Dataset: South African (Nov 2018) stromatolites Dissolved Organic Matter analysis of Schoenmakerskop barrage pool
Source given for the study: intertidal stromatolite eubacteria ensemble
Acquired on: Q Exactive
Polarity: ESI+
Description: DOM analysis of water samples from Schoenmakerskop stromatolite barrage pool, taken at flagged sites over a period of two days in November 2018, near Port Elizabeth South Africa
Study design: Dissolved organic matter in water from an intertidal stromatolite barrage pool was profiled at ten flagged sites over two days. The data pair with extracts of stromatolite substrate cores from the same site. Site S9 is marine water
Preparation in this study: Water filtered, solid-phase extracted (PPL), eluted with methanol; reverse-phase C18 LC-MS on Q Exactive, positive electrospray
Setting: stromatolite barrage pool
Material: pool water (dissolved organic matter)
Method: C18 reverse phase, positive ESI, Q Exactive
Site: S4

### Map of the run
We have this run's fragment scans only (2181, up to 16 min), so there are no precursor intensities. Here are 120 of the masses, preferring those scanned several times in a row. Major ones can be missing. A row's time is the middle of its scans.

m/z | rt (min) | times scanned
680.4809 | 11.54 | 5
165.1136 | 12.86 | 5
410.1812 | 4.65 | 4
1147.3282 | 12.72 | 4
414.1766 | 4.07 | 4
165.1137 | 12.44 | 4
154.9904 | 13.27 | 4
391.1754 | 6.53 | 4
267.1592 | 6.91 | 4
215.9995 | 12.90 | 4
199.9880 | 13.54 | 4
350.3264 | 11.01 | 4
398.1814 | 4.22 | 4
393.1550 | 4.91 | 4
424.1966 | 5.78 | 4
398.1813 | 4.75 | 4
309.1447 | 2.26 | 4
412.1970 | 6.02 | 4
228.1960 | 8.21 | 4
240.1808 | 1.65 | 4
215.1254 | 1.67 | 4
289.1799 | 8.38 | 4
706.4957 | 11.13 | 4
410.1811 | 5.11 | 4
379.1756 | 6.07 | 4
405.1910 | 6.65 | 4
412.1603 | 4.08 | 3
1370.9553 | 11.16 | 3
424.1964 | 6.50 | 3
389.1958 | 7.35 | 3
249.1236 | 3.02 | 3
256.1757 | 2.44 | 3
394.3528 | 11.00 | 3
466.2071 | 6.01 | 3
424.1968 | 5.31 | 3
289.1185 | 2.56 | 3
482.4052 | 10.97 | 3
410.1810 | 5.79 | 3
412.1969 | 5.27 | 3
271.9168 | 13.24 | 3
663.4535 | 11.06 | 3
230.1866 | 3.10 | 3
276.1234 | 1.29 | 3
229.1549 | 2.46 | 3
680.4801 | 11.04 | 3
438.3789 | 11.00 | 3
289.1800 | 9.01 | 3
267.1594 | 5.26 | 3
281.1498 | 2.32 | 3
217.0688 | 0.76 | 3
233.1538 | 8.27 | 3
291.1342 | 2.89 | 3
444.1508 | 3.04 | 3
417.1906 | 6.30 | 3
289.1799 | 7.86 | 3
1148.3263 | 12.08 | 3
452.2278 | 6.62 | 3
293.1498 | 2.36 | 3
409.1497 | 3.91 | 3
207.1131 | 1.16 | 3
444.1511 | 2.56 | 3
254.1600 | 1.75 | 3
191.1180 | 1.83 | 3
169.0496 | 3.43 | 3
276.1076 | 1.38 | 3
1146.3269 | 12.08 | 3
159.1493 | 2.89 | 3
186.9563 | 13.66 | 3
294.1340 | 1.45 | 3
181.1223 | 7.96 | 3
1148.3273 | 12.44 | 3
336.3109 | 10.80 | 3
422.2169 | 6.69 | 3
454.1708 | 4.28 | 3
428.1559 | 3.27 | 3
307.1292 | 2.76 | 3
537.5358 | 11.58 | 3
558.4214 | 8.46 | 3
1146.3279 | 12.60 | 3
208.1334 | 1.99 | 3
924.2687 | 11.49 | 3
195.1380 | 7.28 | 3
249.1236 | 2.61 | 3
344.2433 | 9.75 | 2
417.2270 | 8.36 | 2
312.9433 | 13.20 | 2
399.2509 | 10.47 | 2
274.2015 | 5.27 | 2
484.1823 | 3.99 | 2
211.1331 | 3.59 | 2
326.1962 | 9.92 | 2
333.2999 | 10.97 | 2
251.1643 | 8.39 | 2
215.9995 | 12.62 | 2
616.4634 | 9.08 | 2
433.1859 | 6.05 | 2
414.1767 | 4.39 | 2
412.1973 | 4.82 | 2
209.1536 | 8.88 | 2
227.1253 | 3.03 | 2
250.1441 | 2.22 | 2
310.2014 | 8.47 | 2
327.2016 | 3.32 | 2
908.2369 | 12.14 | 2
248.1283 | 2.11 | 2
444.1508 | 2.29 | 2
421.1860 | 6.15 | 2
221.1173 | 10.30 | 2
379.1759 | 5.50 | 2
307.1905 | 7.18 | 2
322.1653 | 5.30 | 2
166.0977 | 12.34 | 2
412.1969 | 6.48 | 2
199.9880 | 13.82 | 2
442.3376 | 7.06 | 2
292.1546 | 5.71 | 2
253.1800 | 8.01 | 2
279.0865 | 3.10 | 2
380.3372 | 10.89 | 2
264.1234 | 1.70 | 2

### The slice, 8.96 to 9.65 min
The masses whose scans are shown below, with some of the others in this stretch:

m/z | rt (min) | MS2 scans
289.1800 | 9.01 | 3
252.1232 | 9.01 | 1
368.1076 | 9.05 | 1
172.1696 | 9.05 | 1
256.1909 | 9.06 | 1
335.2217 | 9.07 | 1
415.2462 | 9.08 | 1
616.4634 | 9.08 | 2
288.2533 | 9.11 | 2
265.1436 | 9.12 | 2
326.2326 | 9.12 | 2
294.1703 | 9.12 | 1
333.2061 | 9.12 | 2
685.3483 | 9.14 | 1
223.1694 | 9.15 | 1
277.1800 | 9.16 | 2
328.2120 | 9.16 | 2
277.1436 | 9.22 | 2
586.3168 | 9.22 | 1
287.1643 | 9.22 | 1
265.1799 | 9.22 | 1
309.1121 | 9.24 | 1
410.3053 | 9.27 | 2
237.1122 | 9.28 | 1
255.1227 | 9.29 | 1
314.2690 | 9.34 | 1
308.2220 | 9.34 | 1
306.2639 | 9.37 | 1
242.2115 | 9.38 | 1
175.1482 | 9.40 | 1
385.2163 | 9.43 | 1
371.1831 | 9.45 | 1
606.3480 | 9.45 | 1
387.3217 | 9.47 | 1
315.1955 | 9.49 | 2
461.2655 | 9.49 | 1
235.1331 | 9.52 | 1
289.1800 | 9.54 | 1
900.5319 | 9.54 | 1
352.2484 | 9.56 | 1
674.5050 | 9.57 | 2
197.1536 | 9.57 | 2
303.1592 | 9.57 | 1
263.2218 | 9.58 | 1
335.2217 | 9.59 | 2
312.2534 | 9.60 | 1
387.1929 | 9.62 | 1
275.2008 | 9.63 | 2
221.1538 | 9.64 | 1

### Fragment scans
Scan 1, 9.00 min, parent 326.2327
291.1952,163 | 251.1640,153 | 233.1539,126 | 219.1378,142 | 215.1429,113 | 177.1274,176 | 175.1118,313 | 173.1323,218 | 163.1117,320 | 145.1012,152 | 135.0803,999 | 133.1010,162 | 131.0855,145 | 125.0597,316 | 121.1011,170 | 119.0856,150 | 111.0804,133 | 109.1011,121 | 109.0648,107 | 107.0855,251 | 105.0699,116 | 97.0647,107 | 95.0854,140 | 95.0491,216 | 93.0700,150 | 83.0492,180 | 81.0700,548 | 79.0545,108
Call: The ion is C18H32NO4+.
Peaks:
291.1952 C18H27O3+ loss of H2O + NH3
251.1640 C15H23O3+ loss of C3H9NO
233.1539 C15H21O2+
215.1429 C15H19O+
177.1274 C12H17O+
175.1118 C12H15O+
173.1323 C13H17+
163.1117 C11H15O+
145.1012 C11H13+
131.0855 C10H11+
125.0597 C7H9O2+
119.0856 C9H11+
111.0804 C7H11O+
109.1011 C8H13+
109.0648 C7H9O+
107.0855 C8H11+
105.0699 C8H9+
97.0647 C6H9O+
95.0854 C7H11+
95.0491 C6H7O+
93.0700 C7H9+
83.0492 C5H7O+
81.0700 C6H9+
79.0545 C6H7+

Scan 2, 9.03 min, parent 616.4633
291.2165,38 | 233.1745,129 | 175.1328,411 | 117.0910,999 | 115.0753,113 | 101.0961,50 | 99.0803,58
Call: [M+NH4]+ of C30H62O11: PPG (10), CC(O)COC(C)COC(C)COC(C)COC(C)COC(C)COC(C)COC(C)COC(C)COC(C)CO, or an isomer much like it. Likely class: Organooxygen compounds.
Chance of each structure for C30H62O11 [M+NH4]+:
48% PPG (10), CC(O)COC(C)COC(C)COC(C)COC(C)COC(C)COC(C)COC(C)COC(C)COC(C)CO
10% CC(O)COC(C)COC(C)COC(C)COC(C)COCC(C)OCC(C)OCC(C)OCC(C)OCC(C)O
42% other
Peaks:
233.1745 C12H25O4+
175.1328 C9H19O3+
117.0910 C6H13O2+
115.0753 C6H11O2+
101.0961 C6H13O+
99.0803 C6H11O+

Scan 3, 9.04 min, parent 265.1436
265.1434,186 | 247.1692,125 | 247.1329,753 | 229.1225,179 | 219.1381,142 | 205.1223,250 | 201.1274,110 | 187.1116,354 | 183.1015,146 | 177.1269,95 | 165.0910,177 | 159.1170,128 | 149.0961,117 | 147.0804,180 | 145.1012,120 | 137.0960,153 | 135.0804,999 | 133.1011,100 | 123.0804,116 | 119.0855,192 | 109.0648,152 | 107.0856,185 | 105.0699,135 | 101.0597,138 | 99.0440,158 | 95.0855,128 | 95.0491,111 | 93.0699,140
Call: The ion is C15H21O4+.
Peaks:
265.1434 precursor
247.1329 C15H19O3+ loss of H2O
229.1225 C15H17O2+ loss of 2 H2O
219.1381 C14H19O2+ loss of CH2O2
205.1223 C13H17O2+ loss of C2H4O2
201.1274 C14H17O+ loss of CH2O2 + H2O
187.1116 C13H15O+ loss of C2H6O3
183.1015 C10H15O3+ loss of C5H6O
177.1269 C12H17O+ loss of C3H4O3
165.0910 C10H13O2+
159.1170 C12H15+
149.0961 C10H13O+
147.0804 C10H11O+
145.1012 C11H13+
137.0960 C9H13O+
123.0804 C8H11O+
119.0855 C9H11+
109.0648 C7H9O+
107.0856 C8H11+
105.0699 C8H9+
101.0597 C5H9O2+
99.0440 C5H7O2+
95.0855 C7H11+
95.0491 C6H7O+
93.0699 C7H9+

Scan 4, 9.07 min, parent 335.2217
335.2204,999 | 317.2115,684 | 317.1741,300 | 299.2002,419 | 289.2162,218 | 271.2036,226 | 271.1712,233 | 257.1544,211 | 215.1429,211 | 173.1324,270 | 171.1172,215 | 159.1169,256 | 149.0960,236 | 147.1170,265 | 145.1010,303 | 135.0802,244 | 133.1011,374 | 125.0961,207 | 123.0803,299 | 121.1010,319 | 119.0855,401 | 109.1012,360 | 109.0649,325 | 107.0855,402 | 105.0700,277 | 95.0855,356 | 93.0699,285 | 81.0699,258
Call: The ion is C20H31O4+.
Peaks:
335.2204 precursor
317.2115 C20H29O3+ loss of H2O
299.2002 C20H27O2+ loss of 2 H2O
289.2162 C19H29O2+ loss of CH2O2
257.1544 C17H21O2+
215.1429 C15H19O+
173.1324 C13H17+
171.1172 C13H15+
159.1169 C12H15+
149.0960 C10H13O+
147.1170 C11H15+
145.1010 C11H13+
125.0961 C8H13O+
123.0803 C8H11O+
119.0855 C9H11+
109.1012 C8H13+
109.0649 C7H9O+
107.0855 C8H11+
105.0700 C8H9+
95.0855 C7H11+
93.0699 C7H9+
81.0699 C6H9+

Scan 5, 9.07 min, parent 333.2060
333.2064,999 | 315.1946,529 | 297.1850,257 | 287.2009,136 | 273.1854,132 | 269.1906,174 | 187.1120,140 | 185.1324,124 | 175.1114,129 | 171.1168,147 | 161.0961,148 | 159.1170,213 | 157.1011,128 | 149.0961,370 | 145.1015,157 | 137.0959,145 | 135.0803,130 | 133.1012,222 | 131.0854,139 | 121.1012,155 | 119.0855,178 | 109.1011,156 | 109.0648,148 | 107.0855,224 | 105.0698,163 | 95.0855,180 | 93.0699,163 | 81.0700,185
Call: The ion is C20H29O4+.
Peaks:
333.2064 precursor
315.1946 C20H27O3+ loss of H2O
297.1850 C20H25O2+ loss of 2 H2O
287.2009 C19H27O2+ loss of CH2O2
273.1854 C18H25O2+ loss of C2H4O2
269.1906 C19H25O+ loss of CH2O2 + H2O
187.1120 C13H15O+
185.1324 C14H17+
175.1114 C12H15O+
171.1168 C13H15+
161.0961 C11H13O+
159.1170 C12H15+
157.1011 C12H13+
149.0961 C10H13O+
145.1015 C11H13+
137.0959 C9H13O+
131.0854 C10H11+
119.0855 C9H11+
109.1011 C8H13+
109.0648 C7H9O+
107.0855 C8H11+
105.0698 C8H9+
95.0855 C7H11+
93.0699 C7H9+
81.0700 C6H9+

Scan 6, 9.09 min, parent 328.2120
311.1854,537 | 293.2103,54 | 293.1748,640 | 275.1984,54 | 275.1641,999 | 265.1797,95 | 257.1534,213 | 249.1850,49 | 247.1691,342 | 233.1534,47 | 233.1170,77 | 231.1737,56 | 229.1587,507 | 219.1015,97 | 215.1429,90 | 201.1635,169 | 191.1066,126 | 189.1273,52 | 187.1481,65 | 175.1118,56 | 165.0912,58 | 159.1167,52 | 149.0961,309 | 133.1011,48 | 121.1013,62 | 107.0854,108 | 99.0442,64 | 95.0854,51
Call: Level 3: related to the [M+NH4]+ ion of Isolactarorufin, CC1(C)CC2C(C1)C(C)(O)C13CC1(COC3=O)C2O, with +C2H4O (+44.0262 Da). Formula C17H26O5, [M+NH4]+. Treat the relationship as a lead only.
Peaks:
311.1854 C17H27O5+ loss of NH3
293.1748 C17H25O4+ loss of H2O + NH3
275.1641 C17H23O3+ loss of 2 H2O + NH3
265.1797 C16H25O3+ loss of CH5NO2
257.1534 C17H21O2+
247.1691 C16H23O2+
233.1534 C15H21O2+
229.1587 C16H21O+
215.1429 C15H19O+
175.1118 C12H15O+
165.0912 C10H13O2+
159.1167 C12H15+
149.0961 C10H13O+
107.0854 C8H11+
99.0442 C5H7O2+
95.0854 C7H11+

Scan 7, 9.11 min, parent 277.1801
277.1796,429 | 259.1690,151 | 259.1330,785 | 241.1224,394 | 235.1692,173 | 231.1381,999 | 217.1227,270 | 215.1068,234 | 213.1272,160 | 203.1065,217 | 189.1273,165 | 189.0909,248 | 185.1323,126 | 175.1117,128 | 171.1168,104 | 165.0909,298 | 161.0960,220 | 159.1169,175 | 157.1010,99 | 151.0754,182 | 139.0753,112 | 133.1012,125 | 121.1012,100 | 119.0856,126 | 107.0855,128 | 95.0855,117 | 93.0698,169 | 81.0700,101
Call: The ion is C17H25O3+.
Peaks:
277.1796 precursor
259.1690 C17H23O2+ loss of H2O
235.1692 C15H23O2+ loss of C2H2O
231.1381 C15H19O2+ loss of C2H6O
217.1227 C14H17O2+ loss of C3H8O
215.1068 C14H15O2+
213.1272 C15H17O+
203.1065 C13H15O2+ loss of C4H10O
189.1273 C13H17O+ loss of C4H8O2
189.0909 C12H13O2+ loss of C5H12O
185.1323 C14H17+ loss of C3H8O3
175.1117 C12H15O+
171.1168 C13H15+
165.0909 C10H13O2+
161.0960 C11H13O+
159.1169 C12H15+
157.1010 C12H13+
151.0754 C9H11O2+
139.0753 C8H11O2+
119.0856 C9H11+
107.0855 C8H11+
95.0855 C7H11+
93.0698 C7H9+
81.0700 C6H9+

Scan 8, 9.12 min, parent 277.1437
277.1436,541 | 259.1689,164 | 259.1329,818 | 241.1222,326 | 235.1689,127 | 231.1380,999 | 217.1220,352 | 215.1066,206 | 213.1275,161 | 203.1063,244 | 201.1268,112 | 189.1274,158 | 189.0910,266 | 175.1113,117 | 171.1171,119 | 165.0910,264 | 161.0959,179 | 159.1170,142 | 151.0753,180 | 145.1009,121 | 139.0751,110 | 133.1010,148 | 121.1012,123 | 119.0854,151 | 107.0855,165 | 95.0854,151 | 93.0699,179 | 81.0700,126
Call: The ion is C16H21O4+.
Peaks:
277.1436 precursor
259.1329 C16H19O3+ loss of H2O
241.1222 C16H17O2+ loss of 2 H2O
231.1380 C15H19O2+ loss of CH2O2
217.1220 C14H17O2+ loss of C2H4O2
215.1066 C14H15O2+ loss of C2H6O2
213.1275 C15H17O+ loss of CH2O2 + H2O
203.1063 C13H15O2+ loss of C3H6O2
201.1268 C14H17O+ loss of C2H4O3
189.1274 C13H17O+ loss of C3H4O3
189.0910 C12H13O2+ loss of C4H8O2
175.1113 C12H15O+
171.1171 C13H15+
165.0910 C10H13O2+
161.0959 C11H13O+
159.1170 C12H15+
151.0753 C9H11O2+
145.1009 C11H13+
139.0751 C8H11O2+
119.0854 C9H11+
107.0855 C8H11+
95.0854 C7H11+
93.0699 C7H9+
81.0700 C6H9+

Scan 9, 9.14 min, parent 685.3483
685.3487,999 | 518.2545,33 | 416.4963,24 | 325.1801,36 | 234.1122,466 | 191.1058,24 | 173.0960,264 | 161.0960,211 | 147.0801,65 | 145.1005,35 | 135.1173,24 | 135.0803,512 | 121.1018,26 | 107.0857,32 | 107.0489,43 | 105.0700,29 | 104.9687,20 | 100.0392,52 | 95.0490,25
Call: Likely formula C40H48N2O8 ([M+H]+, ion C40H49N2O8+).
Chance of each structure for C40H48N2O8 [M+H]+:
15% CC(C)(c1ccc(OCC(O)CN)cc1)c1ccc(OCC(O)COc2ccc(C(C)(C)c3ccc(OCC4CNC(=O)O4)cc3)cc2)cc1 (in silico)
85% other
Peaks:
685.3487 precursor
518.2545 C31H36NO6+
325.1801 C21H25O3+
234.1122 C13H16NO3+
191.1058 C12H15O2+
173.0960 C12H13O+
161.0960 C11H13O+
147.0801 C10H11O+
145.1005 C11H13+
135.1173 C10H15+
107.0857 C8H11+
107.0489 C7H7O+
105.0700 C8H9+
100.0392 C4H6NO2+
95.0490 C6H7O+

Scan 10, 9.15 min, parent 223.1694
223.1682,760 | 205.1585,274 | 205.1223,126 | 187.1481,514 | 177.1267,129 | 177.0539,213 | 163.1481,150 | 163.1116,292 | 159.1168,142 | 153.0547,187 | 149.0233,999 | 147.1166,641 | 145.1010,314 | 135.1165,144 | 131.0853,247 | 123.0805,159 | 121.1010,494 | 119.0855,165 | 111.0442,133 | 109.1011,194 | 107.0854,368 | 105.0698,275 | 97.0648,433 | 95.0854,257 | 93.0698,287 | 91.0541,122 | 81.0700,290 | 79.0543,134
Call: The ion is C14H23O2+.
Peaks:
223.1682 precursor
205.1585 C14H21O+ loss of H2O
187.1481 C14H19+ loss of 2 H2O
177.1267 C12H17O+ loss of C2H6O
163.1481 C12H19+ loss of C2H4O2
163.1116 C11H15O+ loss of C3H8O
159.1168 C12H15+
147.1166 C11H15+ loss of C3H8O2
145.1010 C11H13+
135.1165 C10H15+ loss of C4H8O2
123.0805 C8H11O+
119.0855 C9H11+
111.0442 C6H7O2+
109.1011 C8H13+
107.0854 C8H11+
105.0698 C8H9+
97.0648 C6H9O+
95.0854 C7H11+
93.0698 C7H9+
91.0541 C7H7+
81.0700 C6H9+
79.0543 C6H7+

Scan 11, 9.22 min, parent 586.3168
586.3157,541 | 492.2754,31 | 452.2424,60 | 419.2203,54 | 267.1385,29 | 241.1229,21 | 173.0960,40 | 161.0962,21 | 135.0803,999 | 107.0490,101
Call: Ion formula probably C36H44NO6+. Likely class: Benzene and substituted derivatives.
Peaks:
586.3157 precursor
452.2424 C27H34NO5+
419.2203 C27H31O4+
173.0960 C12H13O+
107.0490 C7H7O+

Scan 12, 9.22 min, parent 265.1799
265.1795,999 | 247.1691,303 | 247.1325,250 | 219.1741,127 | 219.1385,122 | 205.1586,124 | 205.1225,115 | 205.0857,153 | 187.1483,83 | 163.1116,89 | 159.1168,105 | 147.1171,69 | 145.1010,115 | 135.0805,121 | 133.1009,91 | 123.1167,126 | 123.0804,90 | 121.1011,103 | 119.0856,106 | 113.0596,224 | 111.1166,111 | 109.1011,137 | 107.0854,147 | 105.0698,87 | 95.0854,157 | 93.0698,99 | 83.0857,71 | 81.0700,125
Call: The ion is C16H25O3+.
Peaks:
265.1795 precursor
247.1691 C16H23O2+ loss of H2O
219.1741 C15H23O+ loss of CH2O2
219.1385 C14H19O2+ loss of C2H6O
205.1586 C14H21O+ loss of C2H4O2
205.1225 C13H17O2+ loss of C3H8O
187.1483 C14H19+ loss of C2H6O3
163.1116 C11H15O+
159.1168 C12H15+
147.1171 C11H15+
145.1010 C11H13+
123.1167 C9H15+
123.0804 C8H11O+
119.0856 C9H11+
113.0596 C6H9O2+
111.1166 C8H15+
109.1011 C8H13+
107.0854 C8H11+
105.0698 C8H9+
95.0854 C7H11+
93.0698 C7H9+
83.0857 C6H11+
81.0700 C6H9+

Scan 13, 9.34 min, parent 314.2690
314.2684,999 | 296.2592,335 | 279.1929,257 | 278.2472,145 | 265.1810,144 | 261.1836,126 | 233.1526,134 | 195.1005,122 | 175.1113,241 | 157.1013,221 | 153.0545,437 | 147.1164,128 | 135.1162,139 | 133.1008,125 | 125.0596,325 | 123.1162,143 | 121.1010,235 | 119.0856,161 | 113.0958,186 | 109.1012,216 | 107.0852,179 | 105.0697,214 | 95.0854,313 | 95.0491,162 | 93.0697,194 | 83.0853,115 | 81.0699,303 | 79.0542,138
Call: The ion is C18H36NO3+.
Peaks:
314.2684 precursor
296.2592 C18H34NO2+ loss of H2O
278.2472 C18H32NO+ loss of 2 H2O
157.1013 C12H13+
147.1164 C11H15+
135.1162 C10H15+
125.0596 C7H9O2+
123.1162 C9H15+
119.0856 C9H11+
113.0958 C7H13O+
109.1012 C8H13+
107.0852 C8H11+
105.0697 C8H9+
95.0854 C7H11+
95.0491 C6H7O+
93.0697 C7H9+
83.0853 C6H11+
81.0699 C6H9+
79.0542 C6H7+

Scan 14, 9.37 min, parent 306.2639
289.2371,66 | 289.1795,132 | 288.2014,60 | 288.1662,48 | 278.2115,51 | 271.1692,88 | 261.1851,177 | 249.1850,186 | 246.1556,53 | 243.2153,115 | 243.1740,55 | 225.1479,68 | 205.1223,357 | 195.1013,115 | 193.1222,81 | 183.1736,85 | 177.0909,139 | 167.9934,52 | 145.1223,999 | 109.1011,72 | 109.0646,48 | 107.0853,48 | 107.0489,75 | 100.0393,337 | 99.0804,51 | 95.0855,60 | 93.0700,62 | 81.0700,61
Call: Ion formula probably C16H36NO4+.
Peaks:
289.2371 C16H33O4+ loss of NH3
145.1223 C8H17O2+
109.1011 C8H13+
109.0646 C7H9O+
107.0853 C8H11+
107.0489 C7H7O+
100.0393 C4H6NO2+
99.0804 C6H11O+
95.0855 C7H11+
93.0700 C7H9+
81.0700 C6H9+

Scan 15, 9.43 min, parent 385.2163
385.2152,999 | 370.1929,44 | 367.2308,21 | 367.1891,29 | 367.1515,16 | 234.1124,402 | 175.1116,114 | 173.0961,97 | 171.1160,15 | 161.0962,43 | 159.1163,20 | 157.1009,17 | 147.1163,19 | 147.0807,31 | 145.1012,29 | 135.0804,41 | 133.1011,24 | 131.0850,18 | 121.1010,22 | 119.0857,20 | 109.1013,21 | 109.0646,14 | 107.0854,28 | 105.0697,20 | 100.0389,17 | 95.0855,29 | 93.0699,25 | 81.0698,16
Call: Low-mass fragments fit 145.1012 C11H13+, 119.0857 C9H11+, 109.1013 C8H13+, 107.0854 C8H11+, 95.0855 C7H11+, 93.0699 C7H9+. Formula candidates: C19H33N2O4S+, score 0.10.

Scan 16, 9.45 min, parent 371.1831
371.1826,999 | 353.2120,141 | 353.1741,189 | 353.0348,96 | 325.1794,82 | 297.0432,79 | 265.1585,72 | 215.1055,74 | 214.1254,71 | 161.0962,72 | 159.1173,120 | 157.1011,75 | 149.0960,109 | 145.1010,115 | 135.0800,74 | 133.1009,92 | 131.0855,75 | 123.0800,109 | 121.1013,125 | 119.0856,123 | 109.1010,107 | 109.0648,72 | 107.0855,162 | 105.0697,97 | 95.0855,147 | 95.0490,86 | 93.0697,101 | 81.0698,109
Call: The ion is C20H28NaO5+.
Peaks:
371.1826 precursor
265.1585 C19H21O+
161.0962 C11H13O+
159.1173 C12H15+
157.1011 C12H13+
149.0960 C10H13O+
145.1010 C11H13+
131.0855 C10H11+
123.0800 C8H11O+
119.0856 C9H11+
109.1010 C8H13+
109.0648 C7H9O+
107.0855 C8H11+
105.0697 C8H9+
95.0855 C7H11+
95.0490 C6H7O+
93.0697 C7H9+
81.0698 C6H9+

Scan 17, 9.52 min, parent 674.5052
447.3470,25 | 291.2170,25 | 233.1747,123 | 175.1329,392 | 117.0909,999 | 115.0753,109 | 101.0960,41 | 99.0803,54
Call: [M+NH4]+ of C33H68O12, probably PPG (11), CC(O)COC(C)COC(C)COC(C)COC(C)COC(C)COC(C)COC(C)COC(C)COC(C)COC(C)CO. Likely class: Organooxygen compounds.
Chance of each structure for C33H68O12 [M+NH4]+:
71% PPG (11), CC(O)COC(C)COC(C)COC(C)COC(C)COC(C)COC(C)COC(C)COC(C)COC(C)COC(C)CO
29% other
Peaks:
233.1747 C12H25O4+
175.1329 C9H19O3+
117.0909 C6H13O2+
115.0753 C6H11O2+
101.0960 C6H13O+
99.0803 C6H11O+

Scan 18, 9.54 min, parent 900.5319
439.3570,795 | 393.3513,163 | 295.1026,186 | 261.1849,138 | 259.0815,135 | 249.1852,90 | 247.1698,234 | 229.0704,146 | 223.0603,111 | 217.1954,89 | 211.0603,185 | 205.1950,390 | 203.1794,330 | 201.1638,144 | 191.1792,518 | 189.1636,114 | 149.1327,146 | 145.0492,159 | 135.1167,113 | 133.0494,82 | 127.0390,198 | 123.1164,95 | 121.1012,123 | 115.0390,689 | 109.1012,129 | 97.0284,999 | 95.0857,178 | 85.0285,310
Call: [M+NH4]+ of C46H74O16; a weak lead is CC1(C)CCC2(C(=O)O)CCC3(C)C(=CCC4C5(C)CCC(OC6OCC(O)C(O)C6OC6OCC(O)C(OC7OC(CO)C(O)C(O)C7O)C6O)C(C)(C)C5CCC43C)C2C1 or something close to it. Likely class: Prenol lipids.
Peaks:
439.3570 C30H47O2+
393.3513 C29H45+
295.1026 C11H19O9+
261.1849 C17H25O2+
259.0815 C11H15O7+
249.1852 C16H25O2+
247.1698 C16H23O2+
229.0704 C10H13O6+
223.0603 C11H11O5+
217.1954 C16H25+
211.0603 C10H11O5+
205.1950 C15H25+
203.1794 C15H23+
201.1638 C15H21+
191.1792 C14H23+
189.1636 C14H21+
149.1327 C11H17+
145.0492 C6H9O4+
135.1167 C10H15+
133.0494 C5H9O4+
127.0390 C6H7O3+
123.1164 C9H15+
115.0390 C5H7O3+
109.1012 C8H13+
97.0284 C5H5O2+
95.0857 C7H11+
85.0285 C4H5O2+

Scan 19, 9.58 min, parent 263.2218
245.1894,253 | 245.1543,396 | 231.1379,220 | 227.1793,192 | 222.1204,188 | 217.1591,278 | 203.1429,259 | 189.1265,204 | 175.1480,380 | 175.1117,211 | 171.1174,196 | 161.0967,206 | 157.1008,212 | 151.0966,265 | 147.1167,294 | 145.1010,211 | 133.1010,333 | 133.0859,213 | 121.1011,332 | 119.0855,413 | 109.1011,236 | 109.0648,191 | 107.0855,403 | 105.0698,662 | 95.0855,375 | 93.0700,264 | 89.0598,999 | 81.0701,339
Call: Likely formula C14H30O4 ([M+H]+, ion C14H31O4+).
Peaks:
175.1480 C13H19+
151.0966 C6H15O4+
147.1167 C11H15+
119.0855 C9H11+
109.1011 C8H13+
109.0648 C7H9O+
107.0855 C8H11+
105.0698 C8H9+
95.0855 C7H11+
93.0700 C7H9+
81.0701 C6H9+

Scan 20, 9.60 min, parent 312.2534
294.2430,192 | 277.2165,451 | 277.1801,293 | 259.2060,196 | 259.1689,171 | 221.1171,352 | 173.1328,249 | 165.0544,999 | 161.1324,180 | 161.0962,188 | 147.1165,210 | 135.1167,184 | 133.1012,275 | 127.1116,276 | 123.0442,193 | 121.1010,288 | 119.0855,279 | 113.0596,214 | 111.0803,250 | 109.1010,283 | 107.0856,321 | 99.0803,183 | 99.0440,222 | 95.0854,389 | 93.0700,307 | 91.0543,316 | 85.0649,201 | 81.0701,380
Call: Likely formula C18H30O3 ([M+NH4]+, ion C18H34NO3+).
Peaks:
294.2430 C18H32NO2+ loss of H2O
277.2165 C18H29O2+ loss of H2O + NH3
259.2060 C18H27O+ loss of 2 H2O + NH3
161.1324 C12H17+
161.0962 C11H13O+
147.1165 C11H15+
135.1167 C10H15+
127.1116 C8H15O+
123.0442 C7H7O2+
119.0855 C9H11+
113.0596 C6H9O2+
111.0803 C7H11O+
109.1010 C8H13+
107.0856 C8H11+
99.0803 C6H11O+
99.0440 C5H7O2+
95.0854 C7H11+
93.0700 C7H9+
91.0543 C7H7+
85.0649 C5H9O+
81.0701 C6H9+

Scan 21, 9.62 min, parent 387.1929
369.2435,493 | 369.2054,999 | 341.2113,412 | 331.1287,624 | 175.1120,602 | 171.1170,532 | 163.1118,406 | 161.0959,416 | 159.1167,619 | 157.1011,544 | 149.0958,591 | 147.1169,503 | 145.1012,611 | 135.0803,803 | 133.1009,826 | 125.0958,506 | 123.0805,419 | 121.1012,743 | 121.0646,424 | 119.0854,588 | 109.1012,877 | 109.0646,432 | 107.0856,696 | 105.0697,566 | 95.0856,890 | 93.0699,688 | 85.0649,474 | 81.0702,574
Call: Likely formula C21H32O4 ([M+K]+, ion C21H32KO4+).
Peaks:
175.1120 C12H15O+
171.1170 C13H15+
163.1118 C11H15O+
161.0959 C11H13O+
159.1167 C12H15+
157.1011 C12H13+
149.0958 C10H13O+
147.1169 C11H15+
145.1012 C11H13+
125.0958 C8H13O+
123.0805 C8H11O+
121.0646 C8H9O+
119.0854 C9H11+
109.1012 C8H13+
109.0646 C7H9O+
107.0856 C8H11+
105.0697 C8H9+
95.0856 C7H11+
93.0699 C7H9+
85.0649 C5H9O+
81.0702 C6H9+

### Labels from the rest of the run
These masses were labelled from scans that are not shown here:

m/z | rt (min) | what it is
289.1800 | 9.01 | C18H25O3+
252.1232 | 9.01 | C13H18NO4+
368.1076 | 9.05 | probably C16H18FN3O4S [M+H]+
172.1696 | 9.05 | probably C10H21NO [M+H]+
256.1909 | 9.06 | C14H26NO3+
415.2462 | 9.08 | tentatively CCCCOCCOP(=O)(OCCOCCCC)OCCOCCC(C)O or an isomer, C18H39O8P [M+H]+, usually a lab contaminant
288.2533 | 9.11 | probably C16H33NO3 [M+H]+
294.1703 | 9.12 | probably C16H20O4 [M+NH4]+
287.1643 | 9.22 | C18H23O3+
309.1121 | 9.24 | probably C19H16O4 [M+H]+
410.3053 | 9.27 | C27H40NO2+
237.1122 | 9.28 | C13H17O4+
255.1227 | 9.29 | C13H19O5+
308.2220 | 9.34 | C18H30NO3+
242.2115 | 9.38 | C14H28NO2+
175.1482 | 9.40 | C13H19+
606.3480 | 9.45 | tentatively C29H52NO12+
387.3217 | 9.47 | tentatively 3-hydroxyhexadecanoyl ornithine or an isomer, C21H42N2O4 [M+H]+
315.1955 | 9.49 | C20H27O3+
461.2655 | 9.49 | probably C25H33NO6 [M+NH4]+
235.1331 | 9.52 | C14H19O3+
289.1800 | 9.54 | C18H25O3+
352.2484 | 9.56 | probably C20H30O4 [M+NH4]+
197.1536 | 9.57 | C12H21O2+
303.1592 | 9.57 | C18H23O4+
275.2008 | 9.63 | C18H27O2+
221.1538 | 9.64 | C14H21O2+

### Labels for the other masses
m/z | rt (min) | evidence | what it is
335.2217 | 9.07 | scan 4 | C20H31O4+
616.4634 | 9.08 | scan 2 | PPG (10) or an isomer, C30H62O11 [M+NH4]+, usually a lab contaminant
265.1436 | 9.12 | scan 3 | C15H21O4+
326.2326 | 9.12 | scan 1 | C18H32NO4+
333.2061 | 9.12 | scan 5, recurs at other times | C20H29O4+ (perhaps background, or a peak's tail)
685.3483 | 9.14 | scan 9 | probably C40H48N2O8 [M+H]+
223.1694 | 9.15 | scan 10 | C14H23O2+
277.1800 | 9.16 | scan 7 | C17H25O3+
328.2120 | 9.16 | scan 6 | probably C17H26O5 [M+NH4]+
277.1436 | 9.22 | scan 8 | C16H21O4+
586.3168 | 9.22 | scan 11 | tentatively C36H44NO6+
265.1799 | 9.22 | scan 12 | C16H25O3+
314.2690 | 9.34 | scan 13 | C18H36NO3+
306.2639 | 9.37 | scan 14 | tentatively C16H36NO4+
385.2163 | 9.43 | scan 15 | unassigned
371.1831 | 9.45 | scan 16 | C20H28NaO5+
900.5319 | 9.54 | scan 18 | tentatively CC1(C)CCC2(C(=O)O)CCC3(C)C(=CCC4C5(C)CCC(OC6OCC(O)C(O)C6OC6OCC(O)C(OC7OC(CO)C(O)C(O)C7O)C6O)C(C)(C)C5CCC43C)C2C1 or an isomer, C46H74O16 [M+NH4]+
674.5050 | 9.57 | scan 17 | likely PPG (11), C33H68O12 [M+NH4]+, usually a lab contaminant
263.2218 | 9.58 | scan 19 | probably C14H30O4 [M+H]+
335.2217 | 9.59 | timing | probably [M+H]+ of the molecule that gives 352.2484 (C20H30O4)
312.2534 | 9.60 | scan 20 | probably C18H30O3 [M+NH4]+
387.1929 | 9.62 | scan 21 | probably C21H32O4 [M+K]+

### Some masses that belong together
- At 9.56 min, 2 masses probably come from one molecule, C20H30O4: 352.2484 [M+NH4]+ and 335.2217 [M+H]+.